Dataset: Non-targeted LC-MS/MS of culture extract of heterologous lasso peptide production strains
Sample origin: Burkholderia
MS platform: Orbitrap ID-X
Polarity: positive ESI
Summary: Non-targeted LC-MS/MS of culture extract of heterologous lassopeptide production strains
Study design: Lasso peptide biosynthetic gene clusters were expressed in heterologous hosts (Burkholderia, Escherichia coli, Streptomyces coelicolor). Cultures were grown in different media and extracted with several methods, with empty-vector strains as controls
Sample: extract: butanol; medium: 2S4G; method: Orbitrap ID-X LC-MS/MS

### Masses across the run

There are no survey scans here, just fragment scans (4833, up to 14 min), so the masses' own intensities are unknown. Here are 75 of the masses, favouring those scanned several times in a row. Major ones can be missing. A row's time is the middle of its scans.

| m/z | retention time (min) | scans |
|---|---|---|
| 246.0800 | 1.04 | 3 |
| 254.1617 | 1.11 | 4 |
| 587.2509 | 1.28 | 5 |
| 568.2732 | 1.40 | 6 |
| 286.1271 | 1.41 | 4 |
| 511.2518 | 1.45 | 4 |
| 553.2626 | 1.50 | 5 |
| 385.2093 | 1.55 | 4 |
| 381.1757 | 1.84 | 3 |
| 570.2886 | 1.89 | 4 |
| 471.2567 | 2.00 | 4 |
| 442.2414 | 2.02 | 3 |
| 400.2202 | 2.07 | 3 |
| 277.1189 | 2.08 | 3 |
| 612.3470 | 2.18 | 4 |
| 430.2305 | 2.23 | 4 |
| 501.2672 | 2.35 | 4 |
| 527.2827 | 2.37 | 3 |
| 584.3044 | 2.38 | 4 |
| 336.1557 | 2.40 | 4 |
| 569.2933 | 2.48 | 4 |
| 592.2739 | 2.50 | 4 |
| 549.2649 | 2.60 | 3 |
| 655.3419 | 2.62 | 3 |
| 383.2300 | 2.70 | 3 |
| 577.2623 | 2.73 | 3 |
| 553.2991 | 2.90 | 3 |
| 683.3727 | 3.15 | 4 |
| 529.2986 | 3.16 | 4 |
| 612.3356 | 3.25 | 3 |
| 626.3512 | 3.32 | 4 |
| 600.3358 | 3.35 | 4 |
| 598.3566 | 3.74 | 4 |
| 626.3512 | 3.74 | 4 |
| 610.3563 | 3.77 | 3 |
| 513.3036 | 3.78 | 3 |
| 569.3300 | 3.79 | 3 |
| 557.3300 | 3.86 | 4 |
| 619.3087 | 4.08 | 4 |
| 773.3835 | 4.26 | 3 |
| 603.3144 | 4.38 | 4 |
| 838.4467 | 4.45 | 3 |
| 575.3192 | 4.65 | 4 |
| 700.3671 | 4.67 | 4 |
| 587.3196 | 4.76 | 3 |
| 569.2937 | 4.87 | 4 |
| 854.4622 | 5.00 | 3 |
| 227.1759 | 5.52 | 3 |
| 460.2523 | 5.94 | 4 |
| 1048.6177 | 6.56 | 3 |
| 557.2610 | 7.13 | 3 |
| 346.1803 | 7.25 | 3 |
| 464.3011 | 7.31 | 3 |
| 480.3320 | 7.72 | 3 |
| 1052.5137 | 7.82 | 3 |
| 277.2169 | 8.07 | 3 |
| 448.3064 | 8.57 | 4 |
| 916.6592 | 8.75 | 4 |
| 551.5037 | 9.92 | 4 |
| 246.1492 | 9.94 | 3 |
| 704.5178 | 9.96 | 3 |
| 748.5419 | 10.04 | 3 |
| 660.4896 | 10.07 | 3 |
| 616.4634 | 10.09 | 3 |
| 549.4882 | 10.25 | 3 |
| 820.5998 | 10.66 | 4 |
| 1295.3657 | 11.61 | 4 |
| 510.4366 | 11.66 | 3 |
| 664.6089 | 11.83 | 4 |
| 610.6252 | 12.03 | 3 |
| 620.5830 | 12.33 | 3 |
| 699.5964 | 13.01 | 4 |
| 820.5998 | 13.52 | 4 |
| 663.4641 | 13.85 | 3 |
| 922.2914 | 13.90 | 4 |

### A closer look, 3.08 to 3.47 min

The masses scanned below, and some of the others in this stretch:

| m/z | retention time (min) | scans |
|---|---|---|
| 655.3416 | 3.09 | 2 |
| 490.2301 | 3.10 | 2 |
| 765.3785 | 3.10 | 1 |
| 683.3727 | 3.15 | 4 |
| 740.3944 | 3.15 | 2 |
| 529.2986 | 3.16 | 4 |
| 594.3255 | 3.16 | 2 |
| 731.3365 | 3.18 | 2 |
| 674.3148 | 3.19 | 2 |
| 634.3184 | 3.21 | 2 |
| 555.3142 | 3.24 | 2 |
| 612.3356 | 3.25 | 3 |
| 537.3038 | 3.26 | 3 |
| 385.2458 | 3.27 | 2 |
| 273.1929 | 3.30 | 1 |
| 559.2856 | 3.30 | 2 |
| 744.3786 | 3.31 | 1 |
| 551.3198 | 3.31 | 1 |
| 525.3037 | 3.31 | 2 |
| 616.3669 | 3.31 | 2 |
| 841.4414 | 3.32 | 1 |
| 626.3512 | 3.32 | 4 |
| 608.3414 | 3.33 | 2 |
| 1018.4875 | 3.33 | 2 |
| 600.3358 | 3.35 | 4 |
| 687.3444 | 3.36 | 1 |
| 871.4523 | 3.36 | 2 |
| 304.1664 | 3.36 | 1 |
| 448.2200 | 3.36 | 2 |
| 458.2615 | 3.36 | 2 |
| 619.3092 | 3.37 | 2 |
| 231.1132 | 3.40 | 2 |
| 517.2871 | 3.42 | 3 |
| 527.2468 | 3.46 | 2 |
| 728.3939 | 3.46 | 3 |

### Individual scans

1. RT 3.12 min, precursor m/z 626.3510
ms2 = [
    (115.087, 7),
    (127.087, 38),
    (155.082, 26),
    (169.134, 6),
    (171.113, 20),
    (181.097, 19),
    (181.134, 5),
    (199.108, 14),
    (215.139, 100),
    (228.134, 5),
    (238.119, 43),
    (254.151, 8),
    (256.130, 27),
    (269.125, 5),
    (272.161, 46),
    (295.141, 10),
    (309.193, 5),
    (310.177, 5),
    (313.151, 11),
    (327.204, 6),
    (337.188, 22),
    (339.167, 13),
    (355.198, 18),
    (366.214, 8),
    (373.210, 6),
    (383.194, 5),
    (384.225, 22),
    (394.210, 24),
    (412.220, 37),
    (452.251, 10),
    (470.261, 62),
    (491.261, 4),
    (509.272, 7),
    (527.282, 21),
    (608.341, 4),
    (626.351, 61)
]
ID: Likely formula C28H47N7O9 ([M+H]+, ion C28H48N7O9+). Estimated probability 0.93.
Fragment ions: m/z 115.087 C5H11N2O+; m/z 127.087 C6H11N2O+; m/z 155.082 C7H11N2O2+; m/z 169.134 C9H17N2O+; m/z 171.113 C8H15N2O2+; m/z 181.097 C9H13N2O2+; m/z 181.134 C10H17N2O+; m/z 199.108 C9H15N2O3+; m/z 215.139 C10H19N2O3+; m/z 228.134 C10H18N3O3+; m/z 238.119 C11H16N3O3+; m/z 254.151 C12H20N3O3+; m/z 256.130 C11H18N3O4+; m/z 269.125 C11H17N4O4+; m/z 295.141 C13H19N4O4+; m/z 309.193 C15H25N4O3+; m/z 313.151 C13H21N4O5+; m/z 327.204 C15H27N4O4+; m/z 337.188 C16H25N4O4+; m/z 339.167 C15H23N4O5+; m/z 355.198 C16H27N4O5+; m/z 366.214 C17H28N5O4+; m/z 384.225 C17H30N5O5+; m/z 394.210 C18H28N5O5+; m/z 412.220 C18H30N5O6+; m/z 452.251 C21H34N5O6+; m/z 470.261 C21H36N5O7+; m/z 509.272 C23H37N6O7+; m/z 527.282 C23H39N6O8+ (loss of C5H9NO); m/z 608.341 C28H46N7O8+ (loss of H2O); m/z 626.351 C28H48N7O9+ precursor

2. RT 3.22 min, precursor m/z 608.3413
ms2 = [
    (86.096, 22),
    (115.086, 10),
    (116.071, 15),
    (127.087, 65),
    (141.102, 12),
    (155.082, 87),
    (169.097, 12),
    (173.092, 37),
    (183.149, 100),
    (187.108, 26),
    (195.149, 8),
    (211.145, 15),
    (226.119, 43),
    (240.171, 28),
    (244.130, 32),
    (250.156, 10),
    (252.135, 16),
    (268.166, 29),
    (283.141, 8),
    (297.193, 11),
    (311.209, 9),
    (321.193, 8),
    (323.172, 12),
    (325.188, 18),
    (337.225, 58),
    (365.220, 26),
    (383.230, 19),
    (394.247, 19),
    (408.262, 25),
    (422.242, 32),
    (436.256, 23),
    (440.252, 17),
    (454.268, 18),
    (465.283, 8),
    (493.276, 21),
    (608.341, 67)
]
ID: Likely formula C28H45N7O8 ([M+H]+, ion C28H46N7O8+). Estimated probability 0.95.
Fragment ions: m/z 86.096 C5H12N+; m/z 115.086 C5H11N2O+; m/z 116.071 C5H10NO2+; m/z 127.087 C6H11N2O+; m/z 141.102 C7H13N2O+; m/z 155.082 C7H11N2O2+; m/z 169.097 C8H13N2O2+; m/z 173.092 C7H13N2O3+; m/z 183.149 C10H19N2O+; m/z 187.108 C8H15N2O3+; m/z 195.149 C11H19N2O+; m/z 211.145 C11H19N2O2+; m/z 226.119 C10H16N3O3+; m/z 240.171 C12H22N3O2+; m/z 250.156 C13H20N3O2+; m/z 252.135 C12H18N3O3+; m/z 268.166 C13H22N3O3+; m/z 283.141 C12H19N4O4+; m/z 297.193 C14H25N4O3+; m/z 321.193 C16H25N4O3+; m/z 323.172 C15H23N4O4+; m/z 325.188 C15H25N4O4+; m/z 337.225 C17H29N4O3+; m/z 436.256 C21H34N5O5+; m/z 465.283 C22H37N6O5+; m/z 493.276 C23H37N6O6+; m/z 608.341 C28H46N7O8+ precursor

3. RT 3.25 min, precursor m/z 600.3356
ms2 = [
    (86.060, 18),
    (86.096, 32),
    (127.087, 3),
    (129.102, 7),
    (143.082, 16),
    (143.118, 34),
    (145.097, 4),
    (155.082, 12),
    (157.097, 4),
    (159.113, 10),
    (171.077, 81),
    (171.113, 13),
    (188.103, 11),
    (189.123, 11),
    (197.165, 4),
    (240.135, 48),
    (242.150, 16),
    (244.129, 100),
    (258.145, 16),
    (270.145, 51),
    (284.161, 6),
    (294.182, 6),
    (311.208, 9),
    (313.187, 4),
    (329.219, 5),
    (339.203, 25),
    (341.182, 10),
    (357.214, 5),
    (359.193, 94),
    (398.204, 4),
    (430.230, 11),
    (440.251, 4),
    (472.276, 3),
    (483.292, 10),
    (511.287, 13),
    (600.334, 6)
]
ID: Likely formula C26H45N7O9 ([M+H]+, ion C26H46N7O9+). Estimated probability 0.89.
Fragment ions: m/z 86.060 C4H8NO+; m/z 86.096 C5H12N+; m/z 129.102 C6H13N2O+; m/z 143.082 C6H11N2O2+; m/z 143.118 C7H15N2O+; m/z 155.082 C7H11N2O2+; m/z 159.113 C7H15N2O2+; m/z 171.077 C7H11N2O3+; m/z 171.113 C8H15N2O2+; m/z 188.103 C7H14N3O3+; m/z 189.123 C8H17N2O3+; m/z 240.135 C11H18N3O3+; m/z 242.150 C11H20N3O3+; m/z 244.129 C10H18N3O4+; m/z 258.145 C11H20N3O4+; m/z 294.182 C15H24N3O3+; m/z 311.208 C15H27N4O3+; m/z 329.219 C15H29N4O4+; m/z 359.193 C15H27N4O6+; m/z 430.230 C18H32N5O7+; m/z 483.292 C22H39N6O6+; m/z 511.287 C23H39N6O7+ (loss of C3H7NO2); m/z 600.334 C26H46N7O9+ precursor

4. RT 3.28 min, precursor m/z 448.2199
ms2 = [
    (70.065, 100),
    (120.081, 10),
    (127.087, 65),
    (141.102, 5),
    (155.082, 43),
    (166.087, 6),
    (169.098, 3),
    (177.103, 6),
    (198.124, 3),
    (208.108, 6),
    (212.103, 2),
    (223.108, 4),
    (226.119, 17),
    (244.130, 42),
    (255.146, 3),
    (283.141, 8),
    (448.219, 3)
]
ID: Likely formula C21H29N5O6 ([M+H]+, ion C21H30N5O6+). Estimated probability 1.00. Class: Polypeptides.
Structure candidates for C21H29N5O6 [M+H]+, most likely first: CC(NC(=O)C1CCCN1C(=O)CN)C(=O)NCC(=O)NC(Cc1ccccc1)C(=O)O (in silico) 0.22; none of these 0.78
Fragment ions: m/z 70.065 C4H8N+; m/z 120.081 C8H10N+; m/z 127.087 C6H11N2O+; m/z 141.102 C7H13N2O+; m/z 155.082 C7H11N2O2+; m/z 166.087 C9H12NO2+; m/z 177.103 C10H13N2O+; m/z 208.108 C10H14N3O2+; m/z 226.119 C10H16N3O3+; m/z 244.130 C10H18N3O4+; m/z 283.141 C12H19N4O4+; m/z 448.219 C21H30N5O6+ precursor

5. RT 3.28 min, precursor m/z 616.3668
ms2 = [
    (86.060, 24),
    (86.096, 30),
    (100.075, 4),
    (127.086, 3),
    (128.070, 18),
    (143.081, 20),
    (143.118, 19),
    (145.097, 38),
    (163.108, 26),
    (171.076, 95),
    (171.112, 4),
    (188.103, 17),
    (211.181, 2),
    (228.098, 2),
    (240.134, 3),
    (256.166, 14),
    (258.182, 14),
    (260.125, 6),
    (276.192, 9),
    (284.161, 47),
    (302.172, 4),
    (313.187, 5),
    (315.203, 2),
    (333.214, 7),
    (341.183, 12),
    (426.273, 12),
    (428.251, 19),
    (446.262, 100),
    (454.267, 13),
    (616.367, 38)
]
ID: Likely formula C27H49N7O9 ([M+H]+, ion C27H50N7O9+). Estimated probability 0.94. Class: Carboxylic acids and derivatives.
Fragment ions: m/z 86.060 C4H8NO+; m/z 86.096 C5H12N+; m/z 100.075 C5H10NO+; m/z 128.070 C6H10NO2+; m/z 143.081 C6H11N2O2+; m/z 143.118 C7H15N2O+; m/z 145.097 C6H13N2O2+; m/z 163.108 C6H15N2O3+; m/z 171.076 C7H11N2O3+; m/z 188.103 C7H14N3O3+; m/z 256.166 C12H22N3O3+; m/z 258.182 C12H24N3O3+; m/z 313.187 C14H25N4O4+; m/z 333.214 C14H29N4O5+; m/z 341.183 C15H25N4O5+; m/z 428.251 C19H34N5O6+; m/z 446.262 C19H36N5O7+; m/z 616.367 C27H50N7O9+ precursor

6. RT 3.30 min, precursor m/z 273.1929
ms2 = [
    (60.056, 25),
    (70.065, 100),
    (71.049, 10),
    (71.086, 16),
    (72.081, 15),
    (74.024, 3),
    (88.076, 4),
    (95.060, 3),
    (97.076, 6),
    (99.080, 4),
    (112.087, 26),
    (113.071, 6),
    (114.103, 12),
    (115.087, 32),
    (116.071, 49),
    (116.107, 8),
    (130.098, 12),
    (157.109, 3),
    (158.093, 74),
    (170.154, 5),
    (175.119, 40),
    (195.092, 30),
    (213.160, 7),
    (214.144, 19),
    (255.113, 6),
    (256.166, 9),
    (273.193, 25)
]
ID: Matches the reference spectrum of Arg-C6:0. Formula C12H24N4O3, ion [M+H]+, structure CCCCCC(=O)NC(CCCNC(=N)N)C(=O)O.
Fragment ions: m/z 70.065 C4H8N+; m/z 71.049 C4H7O+; m/z 71.086 C5H11+ (*CCCCC); m/z 72.081 C4H10N+; m/z 74.024 C2H4NO2+; m/z 88.076 C4H10NO+; m/z 95.060 C5H7N2+; m/z 97.076 C5H9N2+; m/z 99.080 C6H11O+ (*C(=O)CCCCC); m/z 112.087 C5H10N3+; m/z 113.071 C5H9N2O+; m/z 114.103 C5H12N3+; m/z 115.087 C5H11N2O+; m/z 116.071 C5H10NO2+; m/z 116.107 C6H14NO+ (*NC(=O)CCCCC); m/z 130.098 C5H12N3O+; m/z 157.109 C6H13N4O+; m/z 158.093 C6H12N3O2+ (*C(CCCNC(=N)N)C(=O)O); m/z 170.154 C10H20NO+; m/z 175.119 C6H15N4O2+ (*NC(CCCNC(=N)N)C(=O)O); m/z 213.160 C11H21N2O2+ (loss of CH4N2O); m/z 214.144 C11H20NO3+ (*CCCC(NC(=O)CCCCC)C(=O)O); m/z 256.166 C12H22N3O3+ (loss of NH3); m/z 273.193 C12H25N4O3+ precursor

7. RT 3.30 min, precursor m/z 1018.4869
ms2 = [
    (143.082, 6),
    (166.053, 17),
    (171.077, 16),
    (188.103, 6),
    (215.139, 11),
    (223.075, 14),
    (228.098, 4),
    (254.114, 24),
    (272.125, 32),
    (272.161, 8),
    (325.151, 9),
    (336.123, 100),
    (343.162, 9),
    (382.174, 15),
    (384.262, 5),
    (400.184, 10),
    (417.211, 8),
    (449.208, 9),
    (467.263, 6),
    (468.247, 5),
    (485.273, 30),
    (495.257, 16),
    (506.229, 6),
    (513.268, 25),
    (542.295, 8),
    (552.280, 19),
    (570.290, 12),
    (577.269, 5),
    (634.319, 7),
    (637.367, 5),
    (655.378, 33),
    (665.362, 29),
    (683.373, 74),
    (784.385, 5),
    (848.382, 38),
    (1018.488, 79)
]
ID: Fragments with one fitting formula: 171.077 C7H11N2O3+, 143.082 C6H11N2O2+.

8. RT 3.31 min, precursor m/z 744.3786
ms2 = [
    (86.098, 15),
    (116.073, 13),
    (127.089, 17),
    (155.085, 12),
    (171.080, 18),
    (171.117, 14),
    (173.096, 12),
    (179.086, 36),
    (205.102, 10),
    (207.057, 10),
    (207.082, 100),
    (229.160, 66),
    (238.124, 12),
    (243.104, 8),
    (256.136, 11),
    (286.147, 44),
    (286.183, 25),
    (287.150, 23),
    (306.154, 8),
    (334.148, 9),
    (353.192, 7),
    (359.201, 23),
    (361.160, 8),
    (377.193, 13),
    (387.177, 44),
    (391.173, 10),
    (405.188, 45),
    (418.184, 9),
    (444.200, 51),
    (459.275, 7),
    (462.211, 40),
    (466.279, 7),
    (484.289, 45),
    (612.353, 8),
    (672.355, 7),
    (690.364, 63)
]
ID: Fragments with one fitting formula: 171.117 C13H15+, 155.085 C12H11+.

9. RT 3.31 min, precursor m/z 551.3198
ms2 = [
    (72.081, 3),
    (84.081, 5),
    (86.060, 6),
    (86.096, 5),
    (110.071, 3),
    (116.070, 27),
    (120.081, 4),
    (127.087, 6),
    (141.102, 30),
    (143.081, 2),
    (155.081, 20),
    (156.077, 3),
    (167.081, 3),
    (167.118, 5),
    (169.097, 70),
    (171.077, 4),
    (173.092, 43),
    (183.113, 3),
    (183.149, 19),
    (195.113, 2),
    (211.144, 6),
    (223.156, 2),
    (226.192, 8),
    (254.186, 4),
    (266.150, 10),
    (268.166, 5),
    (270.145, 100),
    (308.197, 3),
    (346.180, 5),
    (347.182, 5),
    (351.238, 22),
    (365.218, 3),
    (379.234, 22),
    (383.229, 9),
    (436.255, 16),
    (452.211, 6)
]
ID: Likely formula C26H42N6O7 ([M+H]+, ion C26H43N6O7+). Estimated probability 0.81.
Fragment ions: m/z 84.081 C5H10N+; m/z 86.060 C4H8NO+; m/z 86.096 C5H12N+; m/z 116.070 C5H10NO2+; m/z 127.087 C6H11N2O+; m/z 141.102 C7H13N2O+; m/z 155.081 C7H11N2O2+; m/z 167.118 C9H15N2O+; m/z 169.097 C8H13N2O2+; m/z 171.077 C7H11N2O3+; m/z 173.092 C7H13N2O3+; m/z 183.149 C10H19N2O+; m/z 211.144 C11H19N2O2+; m/z 226.192 C12H24N3O+; m/z 266.150 C13H20N3O3+; m/z 268.166 C13H22N3O3+; m/z 270.145 C12H20N3O4+; m/z 346.180 C23H24NO2+; m/z 379.234 C19H31N4O4+; m/z 383.229 C18H31N4O5+; m/z 436.255 C21H34N5O5+

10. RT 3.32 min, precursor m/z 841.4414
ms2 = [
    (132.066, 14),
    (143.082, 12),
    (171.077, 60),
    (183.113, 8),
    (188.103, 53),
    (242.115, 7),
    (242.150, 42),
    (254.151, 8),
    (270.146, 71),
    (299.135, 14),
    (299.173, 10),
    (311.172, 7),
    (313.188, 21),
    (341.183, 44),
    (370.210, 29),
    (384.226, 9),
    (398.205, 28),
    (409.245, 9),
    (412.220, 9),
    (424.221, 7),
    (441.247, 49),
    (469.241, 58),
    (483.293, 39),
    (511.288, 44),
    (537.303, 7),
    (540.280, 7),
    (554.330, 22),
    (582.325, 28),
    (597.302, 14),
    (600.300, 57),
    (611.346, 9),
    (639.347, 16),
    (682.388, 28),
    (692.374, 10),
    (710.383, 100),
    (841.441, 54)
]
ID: Fragments with one fitting formula: 171.077 C7H11N2O3+, 143.082 C6H11N2O2+, 132.066 C5H10NO3+.

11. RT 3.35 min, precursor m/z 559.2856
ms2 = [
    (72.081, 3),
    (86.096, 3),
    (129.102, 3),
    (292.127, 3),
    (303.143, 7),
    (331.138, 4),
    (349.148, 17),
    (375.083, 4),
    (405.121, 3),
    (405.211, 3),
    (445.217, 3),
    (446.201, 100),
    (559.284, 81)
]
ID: Likely formula C25H40N6O7 ([M+Na]+, ion C25H40N6NaO7+). Estimated probability 0.93. Class: Polypeptides.
Structure candidates for C25H40N6O7 [M+Na]+, most likely first: CCC(C)C(NC(=O)C1CCCN1C(=O)CNC(=O)C1CCCN1C(=O)C1CCCN1C(=O)CN)C(=O)O (in silico) 0.08; CC(C)CC(NC(=O)C1CCCN1C(=O)CNC(=O)C1CCCN1C(=O)C1CCCN1C(=O)CN)C(=O)O (in silico) 0.04; none of these 0.88
Fragment ions: m/z 446.201 C19H29N5NaO6+; m/z 559.284 C25H40N6NaO7+ precursor

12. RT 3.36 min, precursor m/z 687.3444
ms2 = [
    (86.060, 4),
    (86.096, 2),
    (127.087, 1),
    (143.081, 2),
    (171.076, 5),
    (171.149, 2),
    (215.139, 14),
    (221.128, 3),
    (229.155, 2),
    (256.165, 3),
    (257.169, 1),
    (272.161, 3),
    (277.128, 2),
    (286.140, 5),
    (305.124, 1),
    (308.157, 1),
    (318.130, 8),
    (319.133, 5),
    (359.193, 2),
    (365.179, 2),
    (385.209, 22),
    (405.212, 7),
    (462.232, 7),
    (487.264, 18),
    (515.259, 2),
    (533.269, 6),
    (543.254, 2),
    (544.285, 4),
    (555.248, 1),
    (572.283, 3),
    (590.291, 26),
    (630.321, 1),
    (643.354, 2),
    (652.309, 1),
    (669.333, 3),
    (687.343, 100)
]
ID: Likely formula C30H48N8O9 ([M+Na]+, ion C30H48N8NaO9+). This ion alone may not settle the call. Estimated probability 0.72.
Fragment ions: m/z 86.060 C4H8NO+; m/z 86.096 C5H12N+; m/z 127.087 C6H11N2O+; m/z 143.081 C6H11N2O2+; m/z 171.076 C7H11N2O3+; m/z 171.149 C9H19N2O+; m/z 215.139 C10H19N2O3+; m/z 221.128 C12H17N2O2+; m/z 229.155 C11H21N2O3+; m/z 256.165 C12H22N3O3+; m/z 544.285 C24H39N7NaO6+; m/z 555.248 C20H36N8NaO9+; m/z 630.321 C28H45N7NaO8+ (loss of C2H3NO); m/z 643.354 C29H48N8NaO7+ (loss of CO2); m/z 669.333 C30H46N8NaO8+ (loss of H2O); m/z 687.343 C30H48N8NaO9+ precursor

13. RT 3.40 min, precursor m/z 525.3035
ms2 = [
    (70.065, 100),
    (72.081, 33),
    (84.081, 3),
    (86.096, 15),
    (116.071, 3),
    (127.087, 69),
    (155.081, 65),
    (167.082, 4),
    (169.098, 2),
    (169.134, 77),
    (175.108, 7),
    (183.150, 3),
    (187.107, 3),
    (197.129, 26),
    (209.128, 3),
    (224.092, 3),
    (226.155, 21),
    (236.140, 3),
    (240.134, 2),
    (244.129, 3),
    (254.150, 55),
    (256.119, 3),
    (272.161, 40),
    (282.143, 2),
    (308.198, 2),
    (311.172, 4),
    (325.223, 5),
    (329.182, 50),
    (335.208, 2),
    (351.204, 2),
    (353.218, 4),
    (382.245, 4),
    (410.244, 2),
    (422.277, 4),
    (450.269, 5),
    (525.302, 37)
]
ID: Likely formula C24H40N6O7 ([M+H]+, ion C24H41N6O7+). Estimated probability 0.93.
Structure candidates for C24H40N6O7 [M+H]+, most likely first: CC(C)C(NC(=O)C1CCCN1C(=O)CNC(=O)C(NC(=O)C1CCCN1C(=O)CN)C(C)C)C(=O)O (in silico) 0.18; none of these 0.82
Fragment ions: m/z 70.065 C4H8N+; m/z 72.081 C4H10N+; m/z 86.096 C5H12N+; m/z 127.087 C6H11N2O+; m/z 155.081 C7H11N2O2+; m/z 169.134 C9H17N2O+; m/z 175.108 C7H15N2O3+; m/z 197.129 C10H17N2O2+; m/z 226.155 C11H20N3O2+; m/z 254.150 C12H20N3O3+; m/z 272.161 C12H22N3O4+; m/z 329.182 C14H25N4O5+; m/z 525.302 C24H41N6O7+ precursor

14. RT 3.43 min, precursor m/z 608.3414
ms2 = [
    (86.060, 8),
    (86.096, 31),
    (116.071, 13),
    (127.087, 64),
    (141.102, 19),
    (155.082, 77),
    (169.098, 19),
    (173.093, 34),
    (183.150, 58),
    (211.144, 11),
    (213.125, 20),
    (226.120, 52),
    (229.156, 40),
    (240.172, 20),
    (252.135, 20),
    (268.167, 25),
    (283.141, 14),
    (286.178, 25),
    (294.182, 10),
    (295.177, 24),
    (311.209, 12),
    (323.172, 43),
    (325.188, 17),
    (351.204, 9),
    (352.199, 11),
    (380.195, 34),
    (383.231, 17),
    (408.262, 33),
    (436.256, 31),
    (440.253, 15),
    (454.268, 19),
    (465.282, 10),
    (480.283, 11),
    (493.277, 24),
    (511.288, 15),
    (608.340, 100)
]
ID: Likely formula C28H45N7O8 ([M+H]+, ion C28H46N7O8+). Estimated probability 0.99.
Fragment ions: m/z 86.060 C4H8NO+; m/z 86.096 C5H12N+; m/z 116.071 C5H10NO2+; m/z 127.087 C6H11N2O+; m/z 141.102 C7H13N2O+; m/z 155.082 C7H11N2O2+; m/z 169.098 C8H13N2O2+; m/z 173.093 C7H13N2O3+; m/z 183.150 C10H19N2O+; m/z 211.144 C11H19N2O2+; m/z 226.120 C10H16N3O3+; m/z 229.156 C11H21N2O3+; m/z 283.141 C12H19N4O4+; m/z 286.178 C14H20N7+; m/z 294.182 C15H24N3O3+; m/z 295.177 C14H23N4O3+; m/z 311.209 C15H27N4O3+; m/z 380.195 C19H28N2O6+•; m/z 436.256 C21H34N5O5+; m/z 465.282 C22H37N6O5+; m/z 480.283 C23H38N5O6+; m/z 493.277 C23H37N6O6+; m/z 511.288 C23H39N6O7+ (loss of C5H7NO); m/z 608.340 C28H46N7O8+ precursor

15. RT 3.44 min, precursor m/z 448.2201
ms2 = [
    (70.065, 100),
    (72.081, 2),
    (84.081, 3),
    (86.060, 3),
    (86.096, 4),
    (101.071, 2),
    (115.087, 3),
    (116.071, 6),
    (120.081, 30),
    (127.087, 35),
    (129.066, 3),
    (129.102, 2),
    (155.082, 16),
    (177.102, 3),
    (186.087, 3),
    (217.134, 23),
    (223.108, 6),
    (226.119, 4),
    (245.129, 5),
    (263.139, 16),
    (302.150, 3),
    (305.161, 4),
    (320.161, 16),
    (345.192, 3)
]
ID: Likely formula C21H29N5O6 ([M+H]+, ion C21H30N5O6+). Estimated probability 0.99.
Fragment ions: m/z 70.065 C4H8N+; m/z 116.071 C5H10NO2+; m/z 120.081 C8H10N+; m/z 127.087 C6H11N2O+; m/z 155.082 C7H11N2O2+; m/z 217.134 C13H17N2O+; m/z 223.108 C11H15N2O3+; m/z 245.129 C14H17N2O2+; m/z 263.139 C14H19N2O3+; m/z 320.161 C16H22N3O4+

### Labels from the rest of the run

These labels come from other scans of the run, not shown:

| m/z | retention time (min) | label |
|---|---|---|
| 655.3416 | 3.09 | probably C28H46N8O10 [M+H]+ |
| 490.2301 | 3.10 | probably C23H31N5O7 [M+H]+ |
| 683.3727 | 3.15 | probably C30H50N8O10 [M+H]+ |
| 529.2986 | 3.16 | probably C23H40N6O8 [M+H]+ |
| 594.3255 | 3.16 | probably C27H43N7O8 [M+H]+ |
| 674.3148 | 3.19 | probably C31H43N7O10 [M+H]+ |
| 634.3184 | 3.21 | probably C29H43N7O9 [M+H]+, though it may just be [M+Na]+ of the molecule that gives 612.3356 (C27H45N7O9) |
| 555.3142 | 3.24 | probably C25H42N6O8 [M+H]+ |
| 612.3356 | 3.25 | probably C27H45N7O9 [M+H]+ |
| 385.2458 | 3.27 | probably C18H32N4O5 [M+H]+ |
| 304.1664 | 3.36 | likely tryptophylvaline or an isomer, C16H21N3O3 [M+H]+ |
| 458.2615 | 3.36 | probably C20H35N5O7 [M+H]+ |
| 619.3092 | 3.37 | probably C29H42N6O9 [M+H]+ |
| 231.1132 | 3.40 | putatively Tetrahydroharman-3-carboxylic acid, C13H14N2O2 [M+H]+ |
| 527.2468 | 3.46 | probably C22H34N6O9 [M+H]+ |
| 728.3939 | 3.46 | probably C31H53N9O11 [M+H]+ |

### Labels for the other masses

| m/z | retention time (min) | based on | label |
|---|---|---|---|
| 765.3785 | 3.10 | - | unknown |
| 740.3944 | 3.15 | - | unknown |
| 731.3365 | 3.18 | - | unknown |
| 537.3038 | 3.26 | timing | probably [M+H]+ of the molecule that gives 559.2856 (C25H40N6O7) |
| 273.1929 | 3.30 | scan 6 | putatively Arg-C6:0, C12H24N4O3 [M+H]+ |
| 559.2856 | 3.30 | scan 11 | probably C25H40N6O7 [M+Na]+ |
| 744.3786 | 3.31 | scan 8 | unknown |
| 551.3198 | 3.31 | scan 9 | probably C26H42N6O7 [M+H]+ |
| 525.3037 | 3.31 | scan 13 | probably C24H40N6O7 [M+H]+ |
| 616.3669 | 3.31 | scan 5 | probably C27H49N7O9 [M+H]+ |
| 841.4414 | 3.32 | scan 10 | unknown |
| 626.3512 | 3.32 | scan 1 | probably C28H47N7O9 [M+H]+ |
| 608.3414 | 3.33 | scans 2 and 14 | probably C28H45N7O8 [M+H]+ |
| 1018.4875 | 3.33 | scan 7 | unknown |
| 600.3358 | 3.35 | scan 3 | probably C26H45N7O9 [M+H]+ |
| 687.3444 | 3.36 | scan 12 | probably C30H48N8O9 [M+Na]+ |
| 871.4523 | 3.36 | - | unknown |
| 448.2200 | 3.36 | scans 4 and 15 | probably C21H29N5O6 [M+H]+ |
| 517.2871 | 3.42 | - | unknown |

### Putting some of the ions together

- At 3.30 min, 2 masses probably come from one molecule, C25H40N6O7: 559.2856 [M+Na]+ and 537.3038 [M+H]+.